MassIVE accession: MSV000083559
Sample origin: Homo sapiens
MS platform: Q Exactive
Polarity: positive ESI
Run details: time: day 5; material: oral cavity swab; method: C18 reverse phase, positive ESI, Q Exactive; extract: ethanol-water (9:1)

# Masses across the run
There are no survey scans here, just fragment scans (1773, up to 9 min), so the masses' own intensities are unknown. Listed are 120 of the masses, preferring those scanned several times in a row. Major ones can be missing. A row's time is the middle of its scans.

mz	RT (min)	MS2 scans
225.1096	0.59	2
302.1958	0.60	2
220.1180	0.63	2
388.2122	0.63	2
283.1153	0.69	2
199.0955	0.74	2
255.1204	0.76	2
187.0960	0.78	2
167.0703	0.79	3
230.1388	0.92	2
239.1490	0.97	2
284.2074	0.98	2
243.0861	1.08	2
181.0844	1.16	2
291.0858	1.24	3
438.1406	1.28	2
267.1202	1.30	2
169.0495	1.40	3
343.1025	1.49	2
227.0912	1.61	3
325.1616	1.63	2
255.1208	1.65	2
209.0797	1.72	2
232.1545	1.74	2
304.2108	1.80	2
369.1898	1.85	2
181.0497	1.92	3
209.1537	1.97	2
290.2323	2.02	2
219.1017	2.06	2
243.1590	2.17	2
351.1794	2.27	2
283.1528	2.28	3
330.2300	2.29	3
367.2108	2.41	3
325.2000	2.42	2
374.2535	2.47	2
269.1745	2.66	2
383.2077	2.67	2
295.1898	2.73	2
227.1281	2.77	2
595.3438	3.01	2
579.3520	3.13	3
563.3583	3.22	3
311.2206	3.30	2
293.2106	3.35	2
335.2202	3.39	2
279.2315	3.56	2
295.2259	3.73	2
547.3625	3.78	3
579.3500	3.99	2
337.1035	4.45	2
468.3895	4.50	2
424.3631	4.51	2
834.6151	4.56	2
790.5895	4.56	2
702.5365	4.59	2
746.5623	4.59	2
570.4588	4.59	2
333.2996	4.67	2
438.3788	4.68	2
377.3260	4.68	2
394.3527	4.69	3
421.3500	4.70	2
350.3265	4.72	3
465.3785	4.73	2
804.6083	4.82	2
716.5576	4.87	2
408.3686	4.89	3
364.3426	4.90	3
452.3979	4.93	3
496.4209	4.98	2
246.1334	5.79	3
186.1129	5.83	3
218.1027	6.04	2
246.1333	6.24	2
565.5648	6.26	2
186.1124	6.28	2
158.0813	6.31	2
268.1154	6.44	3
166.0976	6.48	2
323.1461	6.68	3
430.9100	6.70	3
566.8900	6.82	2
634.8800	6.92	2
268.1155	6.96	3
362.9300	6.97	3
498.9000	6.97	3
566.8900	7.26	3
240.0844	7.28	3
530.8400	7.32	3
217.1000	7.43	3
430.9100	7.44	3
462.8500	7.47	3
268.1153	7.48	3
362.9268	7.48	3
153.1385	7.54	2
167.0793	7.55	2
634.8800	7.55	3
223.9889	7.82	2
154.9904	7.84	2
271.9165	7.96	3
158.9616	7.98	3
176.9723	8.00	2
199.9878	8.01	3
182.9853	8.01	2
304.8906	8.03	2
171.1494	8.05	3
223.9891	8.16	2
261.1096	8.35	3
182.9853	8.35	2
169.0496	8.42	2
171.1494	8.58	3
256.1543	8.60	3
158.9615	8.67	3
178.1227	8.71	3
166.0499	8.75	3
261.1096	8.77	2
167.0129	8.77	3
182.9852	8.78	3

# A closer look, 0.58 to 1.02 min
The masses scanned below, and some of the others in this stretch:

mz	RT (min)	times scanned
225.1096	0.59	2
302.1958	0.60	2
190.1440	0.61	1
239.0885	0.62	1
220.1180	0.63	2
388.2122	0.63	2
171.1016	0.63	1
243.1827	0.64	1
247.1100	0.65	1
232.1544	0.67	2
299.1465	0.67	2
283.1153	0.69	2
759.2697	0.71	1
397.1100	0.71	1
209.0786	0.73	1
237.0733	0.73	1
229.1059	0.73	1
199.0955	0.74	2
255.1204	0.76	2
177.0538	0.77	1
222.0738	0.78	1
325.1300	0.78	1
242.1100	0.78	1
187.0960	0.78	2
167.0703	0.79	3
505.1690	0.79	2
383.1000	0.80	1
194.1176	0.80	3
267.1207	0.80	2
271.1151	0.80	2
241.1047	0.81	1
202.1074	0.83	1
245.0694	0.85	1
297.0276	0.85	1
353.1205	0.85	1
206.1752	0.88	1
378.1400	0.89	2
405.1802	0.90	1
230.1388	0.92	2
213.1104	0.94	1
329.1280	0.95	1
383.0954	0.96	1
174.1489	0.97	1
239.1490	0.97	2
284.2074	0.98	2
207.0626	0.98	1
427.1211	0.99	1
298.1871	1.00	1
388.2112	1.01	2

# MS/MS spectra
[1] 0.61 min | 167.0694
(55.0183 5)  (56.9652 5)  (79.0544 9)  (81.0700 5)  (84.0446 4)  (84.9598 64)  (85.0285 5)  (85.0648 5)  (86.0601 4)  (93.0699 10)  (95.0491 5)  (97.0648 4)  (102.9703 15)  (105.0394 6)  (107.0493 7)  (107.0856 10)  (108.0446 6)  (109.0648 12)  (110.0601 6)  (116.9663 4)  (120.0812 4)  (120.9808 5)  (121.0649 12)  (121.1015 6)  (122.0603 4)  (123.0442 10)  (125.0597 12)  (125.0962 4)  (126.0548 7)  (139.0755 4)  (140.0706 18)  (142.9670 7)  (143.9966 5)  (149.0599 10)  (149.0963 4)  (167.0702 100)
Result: Ion formula probably C9H11O3+. A better scan would help confirm this.

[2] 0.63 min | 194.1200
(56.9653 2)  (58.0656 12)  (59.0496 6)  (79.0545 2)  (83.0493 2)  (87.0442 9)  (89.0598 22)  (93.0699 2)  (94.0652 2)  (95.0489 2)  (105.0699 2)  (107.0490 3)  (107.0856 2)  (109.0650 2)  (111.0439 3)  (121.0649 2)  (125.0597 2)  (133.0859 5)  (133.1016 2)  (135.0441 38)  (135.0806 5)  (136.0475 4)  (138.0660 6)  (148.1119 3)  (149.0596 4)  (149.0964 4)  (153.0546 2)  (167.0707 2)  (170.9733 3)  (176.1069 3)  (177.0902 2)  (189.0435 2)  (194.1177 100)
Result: Ion C11H16NO2+, likely [M+H]+ of C11H15NO2; structure open.
Annotated peaks:
- 58.0656 = C3H8N+
- 59.0496 = C3H7O+
- 79.0545 = C6H7+
- 83.0493 = C5H7O+
- 87.0442 = C4H7O2+
- 93.0699 = C7H9+
- 94.0652 = C6H8N+
- 95.0489 = C6H7O+ (loss of C5H9NO)
- 105.0699 = C8H9+ (loss of C3H7NO2)
- 107.0490 = C7H7O+ (loss of C4H9NO)
- 107.0856 = C8H11+ (loss of C3H5NO2)
- 109.0650 = C7H9O+ (loss of C4H7NO)
- 111.0439 = C6H7O2+ (loss of C5H9N)
- 121.0649 = C8H9O+ (loss of C3H7NO)
- 125.0597 = C7H9O2+ (loss of C4H7N)
- 133.1016 = C10H13+ (loss of CH3NO2)
- 135.0441 = C8H7O2+ (loss of C3H9N)
- 135.0806 = C9H11O+ (loss of C2H5NO)
- 148.1119 = C10H14N+ (loss of CH2O2)
- 149.0596 = C9H9O2+ (loss of C2H7N)
- 149.0964 = C10H13O+ (loss of CH3NO)
- 176.1069 = C11H14NO+ (loss of H2O)
- 177.0902 = C11H13O2+ (loss of NH3)
- 194.1177 = C11H16NO2+ (precursor)

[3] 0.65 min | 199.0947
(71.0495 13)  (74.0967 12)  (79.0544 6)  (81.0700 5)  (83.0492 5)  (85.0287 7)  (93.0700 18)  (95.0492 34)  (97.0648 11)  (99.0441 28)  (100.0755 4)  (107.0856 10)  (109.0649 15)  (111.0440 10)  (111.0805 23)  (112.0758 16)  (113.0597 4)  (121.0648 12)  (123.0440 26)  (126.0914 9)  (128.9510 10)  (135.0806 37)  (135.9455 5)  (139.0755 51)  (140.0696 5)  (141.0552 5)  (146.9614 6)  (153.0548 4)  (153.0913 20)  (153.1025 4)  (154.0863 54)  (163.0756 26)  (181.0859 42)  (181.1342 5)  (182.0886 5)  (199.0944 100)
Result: Small ions: 141.0552 C7H9O3+, 107.0856 C8H11+, 93.0700 C7H9+, 81.0700 C6H9+, 79.0544 C6H7+. No formula scored well. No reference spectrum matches.

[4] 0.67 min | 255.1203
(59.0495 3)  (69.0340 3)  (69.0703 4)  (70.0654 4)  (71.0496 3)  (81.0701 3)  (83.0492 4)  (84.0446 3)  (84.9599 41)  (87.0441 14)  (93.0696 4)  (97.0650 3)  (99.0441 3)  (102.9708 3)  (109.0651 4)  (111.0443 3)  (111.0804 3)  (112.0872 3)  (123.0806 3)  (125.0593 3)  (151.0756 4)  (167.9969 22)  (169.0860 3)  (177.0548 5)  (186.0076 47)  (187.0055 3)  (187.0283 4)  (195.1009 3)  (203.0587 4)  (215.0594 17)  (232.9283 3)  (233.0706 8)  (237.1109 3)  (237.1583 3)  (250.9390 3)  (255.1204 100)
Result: Ion formula probably C11H20NaO5+. A better scan would help confirm this.

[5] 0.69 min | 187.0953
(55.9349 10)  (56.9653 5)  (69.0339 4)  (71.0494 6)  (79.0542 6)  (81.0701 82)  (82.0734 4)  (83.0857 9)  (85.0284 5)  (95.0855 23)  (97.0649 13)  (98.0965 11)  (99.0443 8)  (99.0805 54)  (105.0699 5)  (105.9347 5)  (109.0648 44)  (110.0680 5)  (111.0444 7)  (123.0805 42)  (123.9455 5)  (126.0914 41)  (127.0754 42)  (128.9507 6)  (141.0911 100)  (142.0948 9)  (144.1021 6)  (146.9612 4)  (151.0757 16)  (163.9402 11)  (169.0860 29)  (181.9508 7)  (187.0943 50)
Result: Losses from the precursor: H2O to 169.0860, CH2O2 to 141.0911, C2H4O2 to 127.0754. Small ions: 95.0855 C7H11+, 85.0284 C4H5O2+, 83.0857 C6H11+, 81.0701 C6H9+, 79.0542 C6H7+. No formula scored well. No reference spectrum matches.

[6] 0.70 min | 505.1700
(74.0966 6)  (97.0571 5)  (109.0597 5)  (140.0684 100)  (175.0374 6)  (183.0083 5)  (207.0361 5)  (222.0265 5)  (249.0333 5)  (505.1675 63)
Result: Ion formula probably C23H30NaO11+. A better scan would help confirm this. Some main peaks are unassigned, so the spectrum may be mixed.

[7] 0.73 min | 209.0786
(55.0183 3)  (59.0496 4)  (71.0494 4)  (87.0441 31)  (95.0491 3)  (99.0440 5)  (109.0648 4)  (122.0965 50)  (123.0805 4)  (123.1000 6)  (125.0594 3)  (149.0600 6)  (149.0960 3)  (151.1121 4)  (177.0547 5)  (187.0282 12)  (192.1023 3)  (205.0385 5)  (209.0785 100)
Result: The ion is C9H14NaO4+. Another ion of the same compound would help confirm this.

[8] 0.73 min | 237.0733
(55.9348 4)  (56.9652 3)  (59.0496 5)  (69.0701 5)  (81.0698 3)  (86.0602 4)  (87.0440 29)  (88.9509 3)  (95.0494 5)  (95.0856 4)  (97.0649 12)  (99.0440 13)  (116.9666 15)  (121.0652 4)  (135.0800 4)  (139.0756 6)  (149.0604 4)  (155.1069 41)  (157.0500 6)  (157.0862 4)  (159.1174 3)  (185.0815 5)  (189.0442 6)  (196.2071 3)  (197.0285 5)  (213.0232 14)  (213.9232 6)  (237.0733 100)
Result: Ion C10H14NaO5+, likely [M+Na]+ of C10H14O5; structure open. A better scan would help confirm this.
Annotated peaks:
- 59.0496 = C3H7O+
- 69.0701 = C5H9+
- 81.0698 = C6H9+
- 87.0440 = C4H7O2+
- 95.0494 = C6H7O+
- 95.0856 = C7H11+
- 97.0649 = C6H9O+
- 99.0440 = C5H7O2+
- 121.0652 = C8H9O+
- 135.0800 = C9H11O+
- 139.0756 = C8H11O2+ (loss of C2H3NaO3)
- 149.0604 = C9H9O2+
- 157.0500 = C7H9O4+ (loss of C3H5NaO)
- 157.0862 = C8H13O3+ (loss of C2HNaO2)
- 185.0815 = C9H13O4+ (loss of CHNaO)
- 237.0733 = C10H14NaO5+ (precursor)

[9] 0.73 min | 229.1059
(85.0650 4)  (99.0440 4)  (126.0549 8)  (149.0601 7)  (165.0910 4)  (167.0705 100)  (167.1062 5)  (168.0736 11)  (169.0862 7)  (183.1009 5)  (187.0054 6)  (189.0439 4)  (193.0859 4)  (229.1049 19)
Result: Ion C11H17O5+, likely [M+H]+ of C11H16O5; structure open. A better scan would help confirm this.
Annotated peaks:
- 85.0650 = C5H9O+
- 99.0440 = C5H7O2+
- 149.0601 = C9H9O2+
- 165.0910 = C10H13O2+ (loss of CH2O2 + H2O)
- 167.0705 = C9H11O3+ (loss of C2H6O2)
- 167.1062 = C10H15O2+ (loss of CH2O3)
- 169.0862 = C9H13O3+ (loss of C2H4O2)
- 183.1009 = C10H15O3+ (loss of CH2O2)
- 193.0859 = C11H13O3+ (loss of 2 H2O)
- 229.1049 = C11H17O5+ (precursor)

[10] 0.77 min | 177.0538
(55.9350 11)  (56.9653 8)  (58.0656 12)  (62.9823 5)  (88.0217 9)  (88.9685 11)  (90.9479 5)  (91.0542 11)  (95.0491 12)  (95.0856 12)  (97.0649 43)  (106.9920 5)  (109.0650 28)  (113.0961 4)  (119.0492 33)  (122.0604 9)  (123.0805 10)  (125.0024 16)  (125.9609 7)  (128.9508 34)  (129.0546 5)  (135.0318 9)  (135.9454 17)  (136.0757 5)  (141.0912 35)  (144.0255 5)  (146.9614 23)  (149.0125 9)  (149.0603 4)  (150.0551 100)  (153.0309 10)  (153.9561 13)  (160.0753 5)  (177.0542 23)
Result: Likely calcium adduct ion: CaC4H13N2O3+.

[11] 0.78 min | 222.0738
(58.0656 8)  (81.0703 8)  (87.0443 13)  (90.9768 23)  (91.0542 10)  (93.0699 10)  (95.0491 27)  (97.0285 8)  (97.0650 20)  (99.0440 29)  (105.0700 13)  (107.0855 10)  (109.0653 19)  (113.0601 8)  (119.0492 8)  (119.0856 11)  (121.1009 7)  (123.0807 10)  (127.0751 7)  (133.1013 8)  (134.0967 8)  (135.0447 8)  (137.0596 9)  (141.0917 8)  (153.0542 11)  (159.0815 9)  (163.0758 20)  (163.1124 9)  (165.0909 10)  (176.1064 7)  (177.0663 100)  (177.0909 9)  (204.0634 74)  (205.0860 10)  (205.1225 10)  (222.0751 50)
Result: Ion C9H13NNaO4+, likely [M+Na]+ of C9H13NO4; structure open. A better scan would help confirm this.
Annotated peaks:
- 58.0656 = C3H8N+
- 81.0703 = C6H9+
- 87.0443 = C4H7O2+
- 91.0542 = C7H7+
- 93.0699 = C7H9+
- 95.0491 = C6H7O+
- 97.0285 = C5H5O2+
- 97.0650 = C6H9O+
- 99.0440 = C5H7O2+
- 105.0700 = C8H9+
- 107.0855 = C8H11+
- 109.0653 = C7H9O+
- 113.0601 = C6H9O2+
- 119.0492 = C8H7O+
- 119.0856 = C9H11+
- 127.0751 = C7H11O2+ (loss of C2H2NNaO2)
- 135.0447 = C8H7O2+
- 137.0596 = C8H9O2+ (loss of CH4NNaO2)
- 141.0917 = C8H13O2+ (loss of CNNaO2)
- 153.0542 = C8H9O3+ (loss of CH4NNaO)
- 204.0634 = C9H11NNaO3+ (loss of H2O)
- 222.0751 = C9H13NNaO4+ (precursor)

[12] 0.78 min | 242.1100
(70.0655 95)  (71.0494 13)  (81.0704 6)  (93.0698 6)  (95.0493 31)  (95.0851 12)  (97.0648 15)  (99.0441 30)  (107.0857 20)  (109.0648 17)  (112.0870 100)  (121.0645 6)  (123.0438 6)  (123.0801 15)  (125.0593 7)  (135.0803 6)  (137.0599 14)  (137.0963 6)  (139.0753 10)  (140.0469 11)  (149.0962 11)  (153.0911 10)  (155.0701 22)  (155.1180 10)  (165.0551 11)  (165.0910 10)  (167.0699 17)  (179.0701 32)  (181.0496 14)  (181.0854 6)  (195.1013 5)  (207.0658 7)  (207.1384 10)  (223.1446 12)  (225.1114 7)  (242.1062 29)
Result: Small ions: 70.0655 C4H8N+. Possible markers: 70.0655 (proline immonium). No formula scored well. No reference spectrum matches.

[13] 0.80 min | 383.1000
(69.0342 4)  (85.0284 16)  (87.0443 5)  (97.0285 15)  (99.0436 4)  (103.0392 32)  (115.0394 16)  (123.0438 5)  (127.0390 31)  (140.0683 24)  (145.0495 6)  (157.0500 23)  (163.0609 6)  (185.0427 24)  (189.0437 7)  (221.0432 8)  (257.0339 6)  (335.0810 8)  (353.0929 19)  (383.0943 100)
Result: Small ions: 115.0394 C5H7O3+, 103.0392 C4H7O3+, 87.0443 C4H7O2+, 85.0284 C4H5O2+, 69.0342 C4H5O+. No formula scored well. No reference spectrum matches.

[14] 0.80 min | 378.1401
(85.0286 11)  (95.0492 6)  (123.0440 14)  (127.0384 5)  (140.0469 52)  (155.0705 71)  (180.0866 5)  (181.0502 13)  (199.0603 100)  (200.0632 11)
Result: Glucosyringic acid, COc1cc(C(=O)O)cc(OC)c1OC1OC(CO)C(O)C(O)C1O or a close isomer (C15H20O10, [M+NH4]+). Class: Tannins.
Chance of each structure for C15H20O10 [M+NH4]+:
- 0.40 Glucosyringic acid, COc1cc(C(=O)O)cc(OC)c1OC1OC(CO)C(O)C(O)C1O
- 0.12 Benzoic acid + 1O, 2MeO, O-Hex, COc1cc(C(=O)OC2OC(CO)C(O)C(O)C2O)cc(OC)c1O
- 0.48 not listed
Annotated peaks:
- 85.0286 = C4H5O2+
- 95.0492 = C6H7O+
- 123.0440 = C7H7O2+
- 127.0384 = C6H7O3+
- 140.0469 = C7H8O3+•
- 155.0705 = C8H11O3+
- 180.0866 = C6H14NO5+
- 181.0502 = C9H9O4+
- 199.0603 = C9H11O5+

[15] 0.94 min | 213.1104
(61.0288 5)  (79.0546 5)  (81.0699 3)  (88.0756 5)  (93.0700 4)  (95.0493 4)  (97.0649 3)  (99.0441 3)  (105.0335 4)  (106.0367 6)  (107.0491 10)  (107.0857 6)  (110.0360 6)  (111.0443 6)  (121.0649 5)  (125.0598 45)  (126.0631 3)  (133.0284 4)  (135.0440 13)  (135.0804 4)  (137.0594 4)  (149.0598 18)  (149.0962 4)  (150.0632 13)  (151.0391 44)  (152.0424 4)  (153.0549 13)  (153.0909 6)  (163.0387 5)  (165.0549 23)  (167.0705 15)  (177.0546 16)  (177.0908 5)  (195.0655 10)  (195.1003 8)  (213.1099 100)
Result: Losses from the precursor: H2O to 195.1003. Small ions: 107.0857 C8H11+, 93.0700 C7H9+, 88.0756 C4H10NO+, 81.0699 C6H9+, 61.0288 C2H5O2+. No formula scored well. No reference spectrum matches.

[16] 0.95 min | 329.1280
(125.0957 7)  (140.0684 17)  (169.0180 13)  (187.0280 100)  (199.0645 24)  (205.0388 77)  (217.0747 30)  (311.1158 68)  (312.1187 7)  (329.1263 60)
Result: Candidate ion formulas, none certain: C13H21N4O4S+ 0.21. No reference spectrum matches.

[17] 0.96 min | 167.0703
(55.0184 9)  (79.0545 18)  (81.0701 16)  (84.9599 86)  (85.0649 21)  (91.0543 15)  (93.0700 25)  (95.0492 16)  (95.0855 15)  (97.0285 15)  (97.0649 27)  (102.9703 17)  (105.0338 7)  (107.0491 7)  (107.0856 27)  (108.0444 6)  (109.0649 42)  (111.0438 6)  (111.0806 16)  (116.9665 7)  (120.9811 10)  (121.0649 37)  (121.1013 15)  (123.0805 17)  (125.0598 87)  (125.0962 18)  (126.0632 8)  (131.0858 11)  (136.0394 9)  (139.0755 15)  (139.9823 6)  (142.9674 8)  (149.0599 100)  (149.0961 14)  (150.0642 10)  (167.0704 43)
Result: Ion C9H11O3+, likely [M+H]+ of C9H10O3; structure open.
Chance of each structure for C9H10O3 [M+H]+:
- 0.06 3-phenyllactic acid, O=C(O)C(O)Cc1ccccc1
- 0.04 3-[5-(hydroxymethyl)furan-2-yl]-2-methylprop-2-enal, CC(C=O)=Cc1ccc(CO)o1
- 0.90 not listed
Annotated peaks:
- 55.0184 = C3H3O+
- 79.0545 = C6H7+ (loss of C3H4O3)
- 81.0701 = C6H9+ (loss of C3H2O3)
- 85.0649 = C5H9O+ (loss of C4H2O2)
- 91.0543 = C7H7+ (loss of C2H4O3)
- 93.0700 = C7H9+ (loss of C2H2O3)
- 95.0492 = C6H7O+ (loss of C3H4O2)
- 95.0855 = C7H11+ (loss of C2O3)
- 97.0285 = C5H5O2+ (loss of C4H6O)
- 97.0649 = C6H9O+ (loss of C3H2O2)
- 105.0338 = C7H5O+ (loss of C2H6O2)
- 107.0491 = C7H7O+ (loss of C2H4O2)
- 109.0649 = C7H9O+ (loss of C2H2O2)
- 111.0438 = C6H7O2+ (loss of C3H4O)
- 111.0806 = C7H11O+ (loss of C2O2)
- 121.0649 = C8H9O+ (loss of CH2O2)
- 125.0598 = C7H9O2+ (loss of C2H2O)
- 139.0755 = C8H11O2+ (loss of CO)
- 149.0599 = C9H9O2+ (loss of H2O)
- 167.0704 = C9H11O3+ (precursor)

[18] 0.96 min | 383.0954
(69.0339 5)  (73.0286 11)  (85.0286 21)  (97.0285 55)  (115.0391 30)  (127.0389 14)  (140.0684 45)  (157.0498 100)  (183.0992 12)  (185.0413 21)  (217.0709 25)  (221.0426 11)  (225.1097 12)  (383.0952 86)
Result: Appears at about the same time as scan 14, and together they fit one molecule, C15H20O10, as [M+NH4]+ there and [M+Na]+ here. The ion is then C15H20NaO10+.
Annotated peaks:
- 69.0339 = C4H5O+
- 73.0286 = C3H5O2+
- 85.0286 = C4H5O2+
- 97.0285 = C5H5O2+
- 115.0391 = C5H7O3+
- 127.0389 = C6H7O3+
- 157.0498 = C7H9O4+
- 183.0992 = C8H16NaO3+
- 185.0413 = C6H10NaO5+
- 217.0709 = C9H13O6+
- 221.0426 = C9H10NaO5+
- 383.0952 = C15H20NaO10+ (precursor)

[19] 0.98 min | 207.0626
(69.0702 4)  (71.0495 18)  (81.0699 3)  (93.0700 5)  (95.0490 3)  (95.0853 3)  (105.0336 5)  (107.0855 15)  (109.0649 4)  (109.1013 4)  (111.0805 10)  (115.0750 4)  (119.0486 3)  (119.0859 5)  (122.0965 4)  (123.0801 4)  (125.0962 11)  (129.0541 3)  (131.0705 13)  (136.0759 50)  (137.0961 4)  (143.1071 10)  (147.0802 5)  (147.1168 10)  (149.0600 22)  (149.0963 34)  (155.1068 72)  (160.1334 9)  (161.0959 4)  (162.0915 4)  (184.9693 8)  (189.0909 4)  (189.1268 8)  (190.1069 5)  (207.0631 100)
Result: Ion formula probably C9H12NaO4+.

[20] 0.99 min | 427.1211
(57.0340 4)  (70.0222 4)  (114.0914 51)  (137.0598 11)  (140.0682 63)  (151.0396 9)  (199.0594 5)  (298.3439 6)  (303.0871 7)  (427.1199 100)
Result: The ion is C17H24NaO11+. Another ion of the same compound would help confirm this. Some main peaks are unassigned, so the spectrum may be mixed.

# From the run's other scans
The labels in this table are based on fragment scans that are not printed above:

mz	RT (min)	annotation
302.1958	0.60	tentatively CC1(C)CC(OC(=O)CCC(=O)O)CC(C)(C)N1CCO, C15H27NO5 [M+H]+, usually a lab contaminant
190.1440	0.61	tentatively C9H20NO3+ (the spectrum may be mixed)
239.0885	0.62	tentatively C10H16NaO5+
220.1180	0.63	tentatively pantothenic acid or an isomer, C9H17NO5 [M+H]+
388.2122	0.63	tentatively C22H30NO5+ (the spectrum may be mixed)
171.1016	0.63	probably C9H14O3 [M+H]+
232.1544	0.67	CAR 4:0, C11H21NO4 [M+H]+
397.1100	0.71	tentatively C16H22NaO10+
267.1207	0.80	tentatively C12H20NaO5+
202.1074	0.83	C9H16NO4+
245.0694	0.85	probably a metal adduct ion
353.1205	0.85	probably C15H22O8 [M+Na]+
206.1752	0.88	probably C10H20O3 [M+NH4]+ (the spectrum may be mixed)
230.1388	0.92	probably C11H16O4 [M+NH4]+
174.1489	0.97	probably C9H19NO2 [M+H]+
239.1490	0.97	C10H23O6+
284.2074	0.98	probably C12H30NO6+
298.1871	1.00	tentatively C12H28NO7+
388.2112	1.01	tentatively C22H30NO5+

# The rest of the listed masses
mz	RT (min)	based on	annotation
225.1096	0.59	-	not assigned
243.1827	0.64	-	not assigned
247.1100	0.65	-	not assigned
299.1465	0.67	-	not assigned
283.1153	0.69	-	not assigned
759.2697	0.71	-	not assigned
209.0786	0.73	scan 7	probably C9H14NaO4+
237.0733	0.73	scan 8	probably C10H14O5 [M+Na]+
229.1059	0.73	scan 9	probably C11H16O5 [M+H]+
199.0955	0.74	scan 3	not assigned
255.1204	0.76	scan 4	tentatively C11H20NaO5+
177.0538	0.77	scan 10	probably a calcium adduct ion
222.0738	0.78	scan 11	probably C9H13NO4 [M+Na]+
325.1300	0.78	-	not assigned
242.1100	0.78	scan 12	not assigned
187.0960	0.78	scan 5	not assigned
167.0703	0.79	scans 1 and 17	probably C9H10O3 [M+H]+
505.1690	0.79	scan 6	tentatively C23H30NaO11+ (the spectrum may be mixed)
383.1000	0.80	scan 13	not assigned
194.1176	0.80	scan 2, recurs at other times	probably C11H15NO2 [M+H]+ (perhaps background, or a peak's tail)
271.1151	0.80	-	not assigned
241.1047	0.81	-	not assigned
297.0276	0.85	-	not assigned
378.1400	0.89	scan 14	Glucosyringic acid or an isomer, C15H20O10 [M+NH4]+
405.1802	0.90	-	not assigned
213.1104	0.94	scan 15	not assigned
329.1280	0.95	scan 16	not assigned
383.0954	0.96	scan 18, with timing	probably [M+Na]+ of the molecule that gives 378.1400 (Glucosyringic acid or an isomer)
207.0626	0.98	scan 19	tentatively C9H12NaO4+
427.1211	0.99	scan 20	probably C17H24NaO11+ (the spectrum may be mixed)

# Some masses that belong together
- At 0.89 min, 2 masses probably come from one molecule, Glucosyringic acid or an isomer (C15H20O10): 378.1400 [M+NH4]+ and 383.0954 [M+Na]+.